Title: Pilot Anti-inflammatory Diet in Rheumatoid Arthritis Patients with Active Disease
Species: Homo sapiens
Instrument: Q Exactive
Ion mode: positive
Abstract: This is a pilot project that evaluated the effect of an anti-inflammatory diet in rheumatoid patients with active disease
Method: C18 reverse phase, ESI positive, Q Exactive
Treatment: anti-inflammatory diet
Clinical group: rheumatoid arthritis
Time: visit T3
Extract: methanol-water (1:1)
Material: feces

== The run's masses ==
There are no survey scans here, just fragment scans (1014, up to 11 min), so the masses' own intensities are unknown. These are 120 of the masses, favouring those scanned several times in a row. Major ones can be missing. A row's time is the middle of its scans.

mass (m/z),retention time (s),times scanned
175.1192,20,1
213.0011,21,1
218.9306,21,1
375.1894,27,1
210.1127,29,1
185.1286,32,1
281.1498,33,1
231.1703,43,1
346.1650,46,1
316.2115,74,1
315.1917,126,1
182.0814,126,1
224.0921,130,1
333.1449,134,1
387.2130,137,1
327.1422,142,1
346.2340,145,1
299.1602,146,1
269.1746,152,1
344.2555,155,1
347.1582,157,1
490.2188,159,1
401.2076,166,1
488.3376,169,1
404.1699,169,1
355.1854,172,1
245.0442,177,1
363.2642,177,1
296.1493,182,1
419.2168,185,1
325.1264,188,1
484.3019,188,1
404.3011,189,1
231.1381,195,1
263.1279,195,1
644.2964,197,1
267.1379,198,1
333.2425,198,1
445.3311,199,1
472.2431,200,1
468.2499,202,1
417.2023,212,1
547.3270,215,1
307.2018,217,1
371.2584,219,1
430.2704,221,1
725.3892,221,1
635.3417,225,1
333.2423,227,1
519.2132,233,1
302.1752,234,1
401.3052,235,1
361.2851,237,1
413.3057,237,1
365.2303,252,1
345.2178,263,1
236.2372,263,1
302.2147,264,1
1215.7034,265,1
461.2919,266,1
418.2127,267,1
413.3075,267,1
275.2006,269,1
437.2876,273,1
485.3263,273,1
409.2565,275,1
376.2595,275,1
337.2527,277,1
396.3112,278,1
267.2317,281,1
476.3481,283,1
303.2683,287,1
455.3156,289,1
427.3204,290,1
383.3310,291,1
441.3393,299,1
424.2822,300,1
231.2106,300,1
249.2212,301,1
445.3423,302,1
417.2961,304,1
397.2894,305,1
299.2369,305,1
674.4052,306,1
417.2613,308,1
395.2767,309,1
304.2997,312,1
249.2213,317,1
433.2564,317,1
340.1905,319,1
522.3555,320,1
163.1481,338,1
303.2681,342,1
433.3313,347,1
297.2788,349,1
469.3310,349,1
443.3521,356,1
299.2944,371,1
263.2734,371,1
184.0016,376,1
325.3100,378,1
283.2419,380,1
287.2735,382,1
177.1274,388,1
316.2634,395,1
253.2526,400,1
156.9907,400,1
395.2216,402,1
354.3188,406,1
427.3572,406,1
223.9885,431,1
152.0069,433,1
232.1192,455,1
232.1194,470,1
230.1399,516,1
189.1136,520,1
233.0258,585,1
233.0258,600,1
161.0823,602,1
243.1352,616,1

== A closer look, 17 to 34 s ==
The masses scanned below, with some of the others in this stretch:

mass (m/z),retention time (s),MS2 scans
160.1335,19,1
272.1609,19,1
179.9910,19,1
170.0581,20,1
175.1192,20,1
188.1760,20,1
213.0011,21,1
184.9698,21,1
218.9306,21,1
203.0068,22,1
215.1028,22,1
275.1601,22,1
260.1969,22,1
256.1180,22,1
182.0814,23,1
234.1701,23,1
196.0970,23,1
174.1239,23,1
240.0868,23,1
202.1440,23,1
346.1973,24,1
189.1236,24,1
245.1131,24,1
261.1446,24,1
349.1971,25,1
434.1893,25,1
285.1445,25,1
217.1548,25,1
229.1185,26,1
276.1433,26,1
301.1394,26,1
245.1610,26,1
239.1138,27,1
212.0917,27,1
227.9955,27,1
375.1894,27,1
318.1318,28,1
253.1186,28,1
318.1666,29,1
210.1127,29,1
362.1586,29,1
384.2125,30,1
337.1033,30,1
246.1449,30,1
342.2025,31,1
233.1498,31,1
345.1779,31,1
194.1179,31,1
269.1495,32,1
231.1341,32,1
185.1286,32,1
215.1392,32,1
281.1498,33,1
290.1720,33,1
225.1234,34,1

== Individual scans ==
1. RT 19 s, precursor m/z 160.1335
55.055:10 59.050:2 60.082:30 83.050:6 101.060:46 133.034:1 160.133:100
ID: The ion is C8H18NO2+.
Assigned peaks:
  55.055: C4H7+
  60.082: C3H10N+
  83.050: C5H7O+
  101.060: C5H9O2+
  160.133: precursor

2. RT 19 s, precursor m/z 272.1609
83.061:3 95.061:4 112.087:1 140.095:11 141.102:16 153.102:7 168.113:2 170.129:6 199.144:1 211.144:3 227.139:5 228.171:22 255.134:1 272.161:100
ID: The ion is C12H22N3O4+. Likely class: Carboxylic acids and derivatives.
Assigned peaks:
  83.061: C4H7N2+
  95.061: C5H7N2+
  112.087: C5H10N3+
  141.102: C7H13N2O+
  153.102: C8H13N2O+
  168.113: C8H14N3O+
  170.129: C8H16N3O+
  199.144: C10H19N2O2+
  211.144: C11H19N2O2+
  227.139: C11H19N2O3+
  228.171: C11H22N3O2+
  272.161: precursor

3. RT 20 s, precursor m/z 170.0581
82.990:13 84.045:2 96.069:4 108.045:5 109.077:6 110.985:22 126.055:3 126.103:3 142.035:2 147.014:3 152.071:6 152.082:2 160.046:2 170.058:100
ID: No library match. No formula scored well. Mass differences fit C3H9N to 110.985. By mass alone: 126.055 C6H8NO2+, 108.045 C6H6NO+, 84.045 C4H6NO+.

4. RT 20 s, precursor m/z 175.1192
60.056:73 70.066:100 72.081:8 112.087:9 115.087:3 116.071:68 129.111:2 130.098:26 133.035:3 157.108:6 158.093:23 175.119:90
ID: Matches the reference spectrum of Arginine. Formula C6H14N4O2, ion [M+H]+, structure N=C(N)NCCCC(N)C(=O)O. Belongs to Carboxylic acids and derivatives.
Assigned peaks:
  70.066: C4H8N+
  72.081: C4H10N+
  112.087: C5H10N3+
  115.087: C5H11N2O+
  116.071: C5H10NO2+ (*CCCC(N)C(=O)O)
  130.098: C5H12N3O+
  157.108: C6H13N4O+
  158.093: C6H12N3O2+
  175.119: precursor

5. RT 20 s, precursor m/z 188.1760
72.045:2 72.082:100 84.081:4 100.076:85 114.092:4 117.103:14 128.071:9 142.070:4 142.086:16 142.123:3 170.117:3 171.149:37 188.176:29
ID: N1-Acetylspermidine, C9H21N3O, [M+H]+, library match (level 2). SMILES CC(=O)NCCCNCCCCN. Belongs to Organic acids and derivatives > Carboximidic acids and derivatives.
Assigned peaks:
  72.045: C3H6NO+
  72.082: C4H10N+ (*CCCCN)
  84.081: C5H10N+
  100.076: C5H10NO+ (*CCCNC(C)=O)
  114.092: C6H12NO+
  117.103: C5H13N2O+ (*NCCCNC(C)=O)
  171.149: C9H19N2O+
  188.176: precursor

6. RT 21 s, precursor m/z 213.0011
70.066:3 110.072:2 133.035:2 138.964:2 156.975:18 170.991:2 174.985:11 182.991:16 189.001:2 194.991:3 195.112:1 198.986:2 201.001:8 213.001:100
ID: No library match. No formula scored well. Mass differences fit H2O to 194.991, CH2O to 182.991, C2H2O to 170.991, HPO3 to 133.035.

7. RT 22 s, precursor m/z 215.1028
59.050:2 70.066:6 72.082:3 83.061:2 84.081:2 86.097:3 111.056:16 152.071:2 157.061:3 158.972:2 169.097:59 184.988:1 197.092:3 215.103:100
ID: Likely formula C9H14N2O4 ([M+H]+, ion C9H15N2O4+).
Assigned peaks:
  70.066: C4H8N+
  72.082: C4H10N+
  83.061: C4H7N2+
  86.097: C5H12N+
  111.056: C5H7N2O+
  157.061: C6H9N2O3+
  169.097: C8H13N2O2+
  197.092: C9H13N2O3+
  215.103: precursor

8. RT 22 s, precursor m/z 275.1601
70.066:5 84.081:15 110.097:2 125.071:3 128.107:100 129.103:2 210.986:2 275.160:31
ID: Likely formula C12H22N2O5 ([M+H]+, ion C12H23N2O5+). Likely class: Carboxylic acids and derivatives.
Assigned peaks:
  70.066: C4H8N+
  84.081: C5H10N+
  128.107: C7H14NO+
  275.160: precursor

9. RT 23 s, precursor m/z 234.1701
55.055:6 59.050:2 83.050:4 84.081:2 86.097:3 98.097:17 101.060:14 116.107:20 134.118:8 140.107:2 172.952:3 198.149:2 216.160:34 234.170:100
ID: Likely formula C11H23NO4 ([M+H]+, ion C11H24NO4+).
Candidates for C11H23NO4 [M+H]+, with the chance of each:
  0.11 CC(O)CN(CCCCC(=O)O)CC(C)O (in silico)
  0.89 something else
Assigned peaks:
  55.055: C4H7+
  59.050: C3H7O+
  83.050: C5H7O+
  84.081: C5H10N+
  86.097: C5H12N+
  98.097: C6H12N+
  101.060: C5H9O2+
  116.107: C6H14NO+
  134.118: C6H16NO2+
  140.107: C8H14NO+
  198.149: C11H20NO2+
  216.160: C11H22NO3+
  234.170: precursor

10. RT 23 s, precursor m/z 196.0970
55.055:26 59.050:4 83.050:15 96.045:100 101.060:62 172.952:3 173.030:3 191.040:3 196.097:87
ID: The ion is C10H14NO3+.
Candidates for C10H13NO3 [M+H]+, with the chance of each:
  0.14 5-(4-oxo-1-pyridinyl)pentanoic acid, O=C(O)CCCCn1ccc(=O)cc1
  0.03 O=C([O-])CCCC[n+]1cccc(O)c1 (in silico)
  0.83 something else
Assigned peaks:
  55.055: C4H7+
  59.050: C3H7O+
  83.050: C5H7O+
  96.045: C5H6NO+
  101.060: C5H9O2+
  196.097: precursor

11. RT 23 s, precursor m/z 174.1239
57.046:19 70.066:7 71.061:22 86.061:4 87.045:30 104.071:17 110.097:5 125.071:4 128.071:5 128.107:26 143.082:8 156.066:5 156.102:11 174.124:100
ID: Likely formula C7H15N3O2 ([M+H]+, ion C7H16N3O2+). Likely class: Carboxylic acids and derivatives.
Candidates for C7H15N3O2 [M+H]+, with the chance of each:
  0.22 CN=C(NC)NCCCC(=O)O (in silico)
  0.78 something else
Assigned peaks:
  57.046: C2H5N2+
  70.066: C4H8N+
  71.061: C3H7N2+
  86.061: C4H8NO+
  87.045: C4H7O2+
  104.071: C4H10NO2+
  125.071: C6H9N2O+
  128.071: C6H10NO2+
  143.082: C6H11N2O2+
  174.124: precursor

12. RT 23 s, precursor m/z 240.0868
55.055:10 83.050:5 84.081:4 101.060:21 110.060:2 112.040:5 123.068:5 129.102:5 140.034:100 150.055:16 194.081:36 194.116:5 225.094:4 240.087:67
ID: Likely formula C11H13NO5 ([M+H]+, ion C11H14NO5+).
Assigned peaks:
  55.055: C4H7+
  83.050: C5H7O+
  84.081: C5H10N+
  101.060: C5H9O2+
  112.040: C5H6NO2+
  140.034: C6H6NO3+
  150.055: C8H8NO2+
  194.081: C10H12NO3+
  240.087: precursor

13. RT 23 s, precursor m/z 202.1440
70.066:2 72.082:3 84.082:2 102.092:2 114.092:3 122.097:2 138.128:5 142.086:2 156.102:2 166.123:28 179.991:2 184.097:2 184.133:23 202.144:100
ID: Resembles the [M+H]+ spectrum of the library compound (CC(O)CNCCCCCC(=O)O, m/z 190.1438); the precursor differs by +C. So [M+H]+ of C10H19NO3. The link is tentative.
Assigned peaks:
  70.066: C4H8N+
  84.082: C5H10N+
  138.128: C9H16N+
  166.123: C10H16NO+
  184.133: C10H18NO2+
  202.144: precursor

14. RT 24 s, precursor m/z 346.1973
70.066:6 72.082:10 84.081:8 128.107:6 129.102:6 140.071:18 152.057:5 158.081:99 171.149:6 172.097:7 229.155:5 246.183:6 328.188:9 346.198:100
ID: Likely formula C15H27N3O6 ([M+H]+, ion C15H28N3O6+).
Candidates for C15H27N3O6 [M+H]+, with the chance of each:
  0.22 O=C(O)CCC(=O)NCCCCNCCCNC(=O)CCC(=O)O (in silico)
  0.78 something else
Assigned peaks:
  70.066: C4H8N+
  72.082: C4H10N+
  84.081: C5H10N+
  128.107: C7H14NO+
  129.102: C6H13N2O+
  140.071: C7H10NO2+
  158.081: C7H12NO3+
  171.149: C9H19N2O+
  172.097: C8H14NO3+
  229.155: C11H21N2O3+
  246.183: C11H24N3O3+
  328.188: C15H26N3O5+
  346.198: precursor

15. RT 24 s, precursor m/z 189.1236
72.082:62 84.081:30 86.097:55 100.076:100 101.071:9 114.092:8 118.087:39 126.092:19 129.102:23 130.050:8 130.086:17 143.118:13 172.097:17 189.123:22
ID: The ion is C8H17N2O3+. May be an in-source fragment.
Assigned peaks:
  72.082: C4H10N+
  84.081: C5H10N+
  86.097: C5H12N+
  100.076: C5H10NO+
  101.071: C4H9N2O+
  114.092: C6H12NO+
  118.087: C5H12NO2+
  126.092: C7H12NO+
  129.102: C6H13N2O+
  130.050: C5H8NO3+
  130.086: C6H12NO2+
  143.118: C7H15N2O+
  172.097: C8H14NO3+
  189.123: precursor

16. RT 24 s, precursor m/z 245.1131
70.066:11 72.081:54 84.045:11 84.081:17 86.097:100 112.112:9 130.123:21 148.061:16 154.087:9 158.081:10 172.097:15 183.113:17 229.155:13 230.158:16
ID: Likely formula C10H16N2O5 ([M+H]+, ion C10H17N2O5+). Likely class: Carboxylic acids and derivatives.
Candidates for C10H16N2O5 [M+H]+, with the chance of each:
  0.24 Prolylglutamic acid, O=C(O)CCC(NC(=O)C1CCCN1)C(=O)O
  0.04 NC(CCC(=O)OC(=O)C1CCCN1)C(=O)O
  0.03 NC(CCC(=O)O)C(=O)OC(=O)C1CCCN1
  0.69 something else
Assigned peaks:
  70.066: C4H8N+
  72.081: C4H10N+
  84.045: C4H6NO+
  84.081: C5H10N+
  86.097: C5H12N+
  112.112: C7H14N+
  130.123: C7H16NO+
  148.061: C5H10NO4+
  154.087: C8H12NO2+
  158.081: C7H12NO3+
  172.097: C8H14NO3+
  183.113: C9H15N2O2+

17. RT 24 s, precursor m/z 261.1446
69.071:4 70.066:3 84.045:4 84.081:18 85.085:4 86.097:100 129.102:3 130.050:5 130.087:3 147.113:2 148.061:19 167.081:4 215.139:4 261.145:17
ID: Tentative: Leu-Glu (C11H20N2O5, [M+H]+), CC(C)CC(N)C(=O)NC(CCC(=O)O)C(=O)O, or a close isomer. Belongs to Organic acids and derivatives > Carboxylic acids and derivatives.
Assigned peaks:
  69.071: C5H9+
  70.066: C4H8N+
  84.045: C4H6NO+
  84.081: C5H10N+
  86.097: C5H12N+
  129.102: C6H13N2O+
  130.050: C5H8NO3+
  130.087: C6H12NO2+
  147.113: C6H15N2O2+
  148.061: C5H10NO4+
  215.139: C10H19N2O3+
  261.145: precursor

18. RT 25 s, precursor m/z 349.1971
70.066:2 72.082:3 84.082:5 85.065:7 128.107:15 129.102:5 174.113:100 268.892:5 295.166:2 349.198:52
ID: Likely formula C15H28N2O7 ([M+H]+, ion C15H29N2O7+). Likely class: Carboxylic acids and derivatives.
Assigned peaks:
  84.082: C5H10N+
  85.065: C5H9O+
  128.107: C7H14NO+
  129.102: C6H13N2O+
  174.113: C8H16NO3+
  349.198: precursor

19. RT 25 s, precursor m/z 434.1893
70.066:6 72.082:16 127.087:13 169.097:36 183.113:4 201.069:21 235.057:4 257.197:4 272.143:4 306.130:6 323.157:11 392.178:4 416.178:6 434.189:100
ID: Likely formula C17H31N5O4S2 ([M+H]+, ion C17H32N5O4S2+). Likely class: Carboxylic acids and derivatives.
Assigned peaks:
  70.066: C4H8N+
  72.082: C4H10N+
  127.087: C6H11N2O+
  169.097: C8H13N2O2+
  183.113: C9H15N2O2+
  235.057: C8H15N2O2S2+
  257.197: C12H25N4O2+
  272.143: C12H22N3O2S+
  306.130: C12H24N3O2S2+
  323.157: C12H27N4O2S2+
  416.178: C17H30N5O3S2+
  434.189: precursor

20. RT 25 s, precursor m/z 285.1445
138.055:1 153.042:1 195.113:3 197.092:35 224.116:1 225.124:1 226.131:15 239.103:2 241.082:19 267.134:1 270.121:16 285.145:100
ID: Neutral formula C13H20N2O5 ([M+H]+); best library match Palythene, SMILES CC=CNC1=C(OC)C(=NCC(=O)O)CC(O)(CO)C1. Alternative with the same formula: CCC=NC1=C(OC)C(=NCC(=O)O)CC(O)(CO)C1.
Assigned peaks:
  138.055: C7H8NO2+
  195.113: C10H15N2O2+
  197.092: C9H13N2O3+
  226.131: C11H18N2O3+•
  239.103: C11H15N2O4+
  241.082: C10H13N2O5+
  270.121: C12H18N2O5+•
  285.145: precursor

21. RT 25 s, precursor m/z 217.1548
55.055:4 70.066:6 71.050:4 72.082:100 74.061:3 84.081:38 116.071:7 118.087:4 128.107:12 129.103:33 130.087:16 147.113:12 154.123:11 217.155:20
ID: Likely formula C10H20N2O3 ([M+H]+, ion C10H21N2O3+). Likely class: Carboxylic acids and derivatives.
Assigned peaks:
  55.055: C4H7+
  70.066: C4H8N+
  71.050: C4H7O+
  72.082: C4H10N+
  84.081: C5H10N+
  116.071: C5H10NO2+
  118.087: C5H12NO2+
  128.107: C7H14NO+
  129.103: C6H13N2O+
  130.087: C6H12NO2+
  147.113: C6H15N2O2+
  154.123: C9H16NO+
  217.155: precursor

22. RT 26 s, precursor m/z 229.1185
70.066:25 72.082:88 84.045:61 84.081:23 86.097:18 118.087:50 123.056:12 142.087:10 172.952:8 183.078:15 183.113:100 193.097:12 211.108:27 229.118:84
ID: The ion is C10H17N2O4+. Likely class: Carboxylic acids and derivatives.
Candidates for C10H16N2O4 [M+H]+, with the chance of each:
  0.29 Pyroglutamylvaline, CC(C)C(NC(=O)C1CCC(=O)N1)C(=O)O
  0.07 3-(3,6-dioxo-5-propan-2-ylpiperazin-2-yl)propanoic acid, CC(C)C1NC(=O)C(CCC(=O)O)NC1=O
  0.64 something else
Assigned peaks:
  70.066: C4H8N+
  72.082: C4H10N+
  84.045: C4H6NO+
  84.081: C5H10N+
  86.097: C5H12N+
  118.087: C5H12NO2+
  123.056: C6H7N2O+
  142.087: C7H12NO2+
  183.078: C8H11N2O3+
  183.113: C9H15N2O2+
  193.097: C10H13N2O2+
  211.108: C10H15N2O3+
  229.118: precursor

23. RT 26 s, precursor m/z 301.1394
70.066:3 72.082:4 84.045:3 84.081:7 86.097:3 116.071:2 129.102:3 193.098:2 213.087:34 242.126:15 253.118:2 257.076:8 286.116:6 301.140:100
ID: Likely formula C13H20N2O6 ([M+H]+, ion C13H21N2O6+). Likely class: Carboxylic acids and derivatives.
Assigned peaks:
  70.066: C4H8N+
  72.082: C4H10N+
  84.045: C4H6NO+
  84.081: C5H10N+
  86.097: C5H12N+
  116.071: C5H10NO2+
  129.102: C6H13N2O+
  193.098: C10H13N2O2+
  213.087: C9H13N2O4+
  242.126: C11H18N2O4+•
  286.116: C12H18N2O6+•
  301.140: precursor

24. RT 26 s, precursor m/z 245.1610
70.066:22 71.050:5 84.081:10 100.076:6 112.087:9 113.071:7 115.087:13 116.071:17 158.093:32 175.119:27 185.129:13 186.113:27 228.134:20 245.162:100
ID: C4:0 N-Acyl Arginine, C10H20N4O3, [M+H]+, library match (level 2). SMILES CCCC(=O)NC(CCCN=C(N)N)C(=O)O Isomers are not excluded.
Assigned peaks:
  70.066: C4H8N+
  71.050: C4H7O+ (*C(=O)CCC)
  100.076: C5H10NO+
  112.087: C5H10N3+
  113.071: C5H9N2O+
  115.087: C5H11N2O+
  116.071: C5H10NO2+
  158.093: C6H12N3O2+ (*C(CCCN=C(N)N)C(=O)O)
  175.119: C6H15N4O2+ (*NC(CCCN=C(N)N)C(=O)O)
  185.129: C9H17N2O2+
  186.113: C9H16NO3+ (*CCCC(NC(=O)CCC)C(=O)O)
  228.134: C10H18N3O3+
  245.162: precursor

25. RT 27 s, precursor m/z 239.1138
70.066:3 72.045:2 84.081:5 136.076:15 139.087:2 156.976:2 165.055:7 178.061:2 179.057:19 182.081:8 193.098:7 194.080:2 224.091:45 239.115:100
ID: The ion is C10H15N4O3+.
Assigned peaks:
  70.066: C4H8N+
  72.045: C3H6NO+
  84.081: C5H10N+
  136.076: C8H10NO+
  139.087: C7H11N2O+
  178.061: C8H8N3O2+
  179.057: C7H7N4O2+
  182.081: C9H12NO3+
  224.091: C9H12N4O3+•
  239.115: precursor

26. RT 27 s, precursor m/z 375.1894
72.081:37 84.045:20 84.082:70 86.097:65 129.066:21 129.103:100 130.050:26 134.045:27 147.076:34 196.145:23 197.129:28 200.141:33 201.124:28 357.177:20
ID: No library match. Candidate ion formulas, none certain: C18H28N2NaO5+, score 0.09. By mass alone: 147.076 C5H11N2O3+, 130.050 C5H8NO3+, 129.103 C6H13N2O+, 129.066 C5H9N2O2+, 86.097 C5H12N+, 84.082 C5H10N+, 84.045 C4H6NO+, 72.081 C4H10N+. Possible markers: 86.097 (leucine or isoleucine immonium), 84.082 (lysine or pipecolate immonium), 84.045 (glutamate or glutamine fragment).

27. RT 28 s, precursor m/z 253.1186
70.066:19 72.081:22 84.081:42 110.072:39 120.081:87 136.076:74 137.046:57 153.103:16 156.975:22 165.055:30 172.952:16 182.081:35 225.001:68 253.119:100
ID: Likely formula C12H16N2O4 ([M+H]+, ion C12H17N2O4+). Likely class: Carboxylic acids and derivatives.
Candidates for C12H16N2O4 [M+H]+, with the chance of each:
  0.39 CC(N)C(=O)NC(Cc1ccc(O)cc1)C(=O)O
  0.05 CNCC(=O)NC(Cc1ccc(O)cc1)C(=O)O
  0.04 H-Beta-Ala-Tyr-OH, NCCC(=O)NC(Cc1ccc(O)cc1)C(=O)O
  0.52 something else
Assigned peaks:
  70.066: C4H8N+
  72.081: C4H10N+
  84.081: C5H10N+
  120.081: C8H10N+
  136.076: C8H10NO+
  153.103: C8H13N2O+
  165.055: C9H9O3+
  182.081: C9H12NO3+
  253.119: precursor

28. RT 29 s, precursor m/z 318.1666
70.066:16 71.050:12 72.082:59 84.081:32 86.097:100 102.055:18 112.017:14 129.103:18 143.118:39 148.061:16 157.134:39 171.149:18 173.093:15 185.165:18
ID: Likely formula C13H23N3O6 ([M+H]+, ion C13H24N3O6+).
Assigned peaks:
  70.066: C4H8N+
  71.050: C4H7O+
  72.082: C4H10N+
  84.081: C5H10N+
  86.097: C5H12N+
  102.055: C4H8NO2+
  112.017: C5H4O3+•
  129.103: C6H13N2O+
  143.118: C7H15N2O+
  148.061: C5H10NO4+
  157.134: C8H17N2O+
  171.149: C9H19N2O+
  173.093: C7H13N2O3+
  185.165: C10H21N2O+

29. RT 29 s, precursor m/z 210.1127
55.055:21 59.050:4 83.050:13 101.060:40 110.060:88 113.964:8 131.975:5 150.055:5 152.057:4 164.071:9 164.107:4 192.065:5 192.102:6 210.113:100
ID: The ion is C11H16NO3+.
Assigned peaks:
  55.055: C4H7+
  59.050: C3H7O+
  83.050: C5H7O+
  101.060: C5H9O2+
  110.060: C6H8NO+
  150.055: C8H8NO2+
  164.071: C9H10NO2+
  164.107: C10H14NO+
  192.102: C11H14NO2+
  210.113: precursor

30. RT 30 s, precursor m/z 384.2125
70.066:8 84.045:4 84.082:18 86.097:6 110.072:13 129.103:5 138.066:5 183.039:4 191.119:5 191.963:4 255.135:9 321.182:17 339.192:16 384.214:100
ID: Likely formula C18H29N3O6 ([M+H]+, ion C18H30N3O6+). Likely class: Carboxylic acids and derivatives.
Assigned peaks:
  70.066: C4H8N+
  84.045: C4H6NO+
  84.082: C5H10N+
  86.097: C5H12N+
  110.072: C5H8N3+
  129.103: C6H13N2O+
  138.066: C6H8N3O+
  191.119: C11H15N2O+
  255.135: C12H19N2O4+
  321.182: C17H25N2O4+
  339.192: C17H27N2O5+
  384.214: precursor

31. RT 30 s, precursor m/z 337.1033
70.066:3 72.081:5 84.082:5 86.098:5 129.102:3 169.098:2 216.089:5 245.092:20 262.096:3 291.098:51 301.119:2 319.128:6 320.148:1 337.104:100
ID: Best ion formula, uncertain: C15H17N2O7+.
Assigned peaks:
  70.066: C4H8N+
  72.081: C4H10N+
  84.082: C5H10N+
  86.098: C5H12N+
  169.098: C8H13N2O2+
  245.092: C13H13N2O3+
  291.098: C14H15N2O5+
  337.104: precursor

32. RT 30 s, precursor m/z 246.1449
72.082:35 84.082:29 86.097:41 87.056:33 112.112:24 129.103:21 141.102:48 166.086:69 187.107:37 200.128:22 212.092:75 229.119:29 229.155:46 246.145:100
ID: Likely formula C10H19N3O4 ([M+H]+, ion C10H20N3O4+). Likely class: Carboxylic acids and derivatives.
Assigned peaks:
  72.082: C4H10N+
  84.082: C5H10N+
  86.097: C5H12N+
  87.056: C3H7N2O+
  112.112: C7H14N+
  129.103: C6H13N2O+
  141.102: C7H13N2O+
  166.086: C9H12NO2+
  229.119: C10H17N2O4+
  246.145: precursor

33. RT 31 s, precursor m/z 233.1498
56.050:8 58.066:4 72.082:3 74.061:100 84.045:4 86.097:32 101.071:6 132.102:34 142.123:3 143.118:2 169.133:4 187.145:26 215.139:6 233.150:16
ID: Likely formula C10H20N2O4 ([M+H]+, ion C10H21N2O4+). Likely class: Carboxylic acids and derivatives.
Assigned peaks:
  56.050: C3H6N+
  74.061: C3H8NO+
  86.097: C5H12N+
  101.071: C4H9N2O+
  132.102: C6H14NO2+
  187.145: C9H19N2O2+
  215.139: C10H19N2O3+
  233.150: precursor

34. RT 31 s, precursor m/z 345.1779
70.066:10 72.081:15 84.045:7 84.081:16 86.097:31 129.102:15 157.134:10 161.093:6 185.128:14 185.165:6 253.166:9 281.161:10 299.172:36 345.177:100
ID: Best ion formula, uncertain: C14H25N4O6+.
Assigned peaks:
  70.066: C4H8N+
  72.081: C4H10N+
  84.045: C4H6NO+
  84.081: C5H10N+
  86.097: C5H12N+
  129.102: C6H13N2O+
  157.134: C8H17N2O+
  161.093: C6H13N2O3+
  185.128: C9H17N2O2+
  185.165: C10H21N2O+
  253.166: C12H21N4O2+
  281.161: C13H21N4O3+
  299.172: C13H23N4O4+
  345.177: precursor

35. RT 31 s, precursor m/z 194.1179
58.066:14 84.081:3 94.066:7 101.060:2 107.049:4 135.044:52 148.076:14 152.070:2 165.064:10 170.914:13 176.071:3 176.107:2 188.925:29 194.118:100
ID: [M]+ of C11H16NO2; best candidate, uncertain: (4-carboxyphenyl)methyl-trimethylazanium, C[N+](C)(C)Cc1ccc(C(=O)O)cc1.
Candidates for C11H16NO2 [M]+, with the chance of each:
  0.64 (4-carboxyphenyl)methyl-trimethylazanium, C[N+](C)(C)Cc1ccc(C(=O)O)cc1
  0.03 (3-carboxyphenyl)methyl-trimethylazanium, C[N+](C)(C)Cc1cccc(C(=O)O)c1
  0.33 something else
Assigned peaks:
  58.066: C3H8N+
  84.081: C5H10N+
  94.066: C6H8N+
  101.060: C5H9O2+
  107.049: C7H7O+
  135.044: C8H7O2+
  148.076: C9H10NO+
  152.070: C8H10NO2+
  176.107: C11H14NO+
  194.118: precursor

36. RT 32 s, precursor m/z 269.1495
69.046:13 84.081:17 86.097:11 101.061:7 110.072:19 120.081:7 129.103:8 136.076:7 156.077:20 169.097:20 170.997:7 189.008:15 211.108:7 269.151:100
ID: Best ion formula, uncertain: C13H21N2O4+. This scan alone may not settle the call.
Assigned peaks:
  69.046: C3H5N2+
  84.081: C5H10N+
  86.097: C5H12N+
  101.061: C5H9O2+
  120.081: C8H10N+
  129.103: C6H13N2O+
  136.076: C8H10NO+
  169.097: C8H13N2O2+
  211.108: C10H15N2O3+
  269.151: precursor

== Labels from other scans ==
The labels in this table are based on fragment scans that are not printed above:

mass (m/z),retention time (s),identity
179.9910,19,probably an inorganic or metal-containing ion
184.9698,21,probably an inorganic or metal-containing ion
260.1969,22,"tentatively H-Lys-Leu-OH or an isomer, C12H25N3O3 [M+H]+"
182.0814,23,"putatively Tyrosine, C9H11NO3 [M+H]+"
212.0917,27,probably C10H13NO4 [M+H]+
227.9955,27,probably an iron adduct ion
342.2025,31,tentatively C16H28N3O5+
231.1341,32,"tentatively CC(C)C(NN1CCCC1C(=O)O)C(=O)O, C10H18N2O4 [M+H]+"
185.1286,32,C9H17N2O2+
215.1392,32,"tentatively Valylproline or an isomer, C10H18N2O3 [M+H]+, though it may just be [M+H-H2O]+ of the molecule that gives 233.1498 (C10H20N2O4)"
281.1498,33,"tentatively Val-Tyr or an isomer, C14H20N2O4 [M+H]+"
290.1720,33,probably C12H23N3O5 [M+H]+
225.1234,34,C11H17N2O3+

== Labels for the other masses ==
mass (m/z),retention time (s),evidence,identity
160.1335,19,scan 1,C8H18NO2+
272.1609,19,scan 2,C12H22N3O4+
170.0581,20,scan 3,not assigned
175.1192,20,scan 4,"putatively Arginine, C6H14N4O2 [M+H]+"
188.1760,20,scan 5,"putatively N1-Acetylspermidine, C9H21N3O [M+H]+"
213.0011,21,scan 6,not assigned
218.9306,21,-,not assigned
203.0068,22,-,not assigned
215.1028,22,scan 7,probably C9H14N2O4 [M+H]+
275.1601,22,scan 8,probably C12H22N2O5 [M+H]+
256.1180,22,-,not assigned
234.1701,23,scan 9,probably C11H23NO4 [M+H]+
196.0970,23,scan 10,C10H14NO3+
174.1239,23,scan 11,probably C7H15N3O2 [M+H]+
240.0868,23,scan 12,probably C11H13NO5 [M+H]+
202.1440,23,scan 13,probably C10H19NO3 [M+H]+
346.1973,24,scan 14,probably C15H27N3O6 [M+H]+
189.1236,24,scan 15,C8H17N2O3+
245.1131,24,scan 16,probably C10H16N2O5 [M+H]+
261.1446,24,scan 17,"tentatively Leu-Glu or an isomer, C11H20N2O5 [M+H]+"
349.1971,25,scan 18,probably C15H28N2O7 [M+H]+
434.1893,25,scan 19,probably C17H31N5O4S2 [M+H]+
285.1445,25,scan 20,"putatively Palythene or an isomer, C13H20N2O5 [M+H]+"
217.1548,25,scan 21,probably C10H20N2O3 [M+H]+
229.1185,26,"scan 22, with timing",probably [M+H-NH3]+ of the molecule that gives 246.1449 (C10H19N3O4)
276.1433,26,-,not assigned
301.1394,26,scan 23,probably C13H20N2O6 [M+H]+
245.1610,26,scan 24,"putatively C4:0 N-Acyl Arginine, C10H20N4O3 [M+H]+"
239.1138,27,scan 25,C10H15N4O3+
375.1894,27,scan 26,not assigned
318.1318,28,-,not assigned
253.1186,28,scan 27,probably C12H16N2O4 [M+H]+
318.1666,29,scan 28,probably C13H23N3O6 [M+H]+
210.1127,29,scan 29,C11H16NO3+
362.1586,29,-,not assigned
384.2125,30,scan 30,probably C18H29N3O6 [M+H]+
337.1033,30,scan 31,tentatively C15H17N2O7+
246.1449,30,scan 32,probably C10H19N3O4 [M+H]+
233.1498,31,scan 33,probably C10H20N2O4 [M+H]+
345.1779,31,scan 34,tentatively C14H25N4O6+
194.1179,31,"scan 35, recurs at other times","tentatively (4-carboxyphenyl)methyl-trimethylazanium, C11H16NO2 [M]+, usually a lab contaminant (perhaps background, or a peak's tail)"
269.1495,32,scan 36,tentatively C13H21N2O4+

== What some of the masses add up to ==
- At 30 s, 2 masses probably come from one molecule, C10H19N3O4: 246.1449 [M+H]+ and 229.1185 [M+H-NH3]+.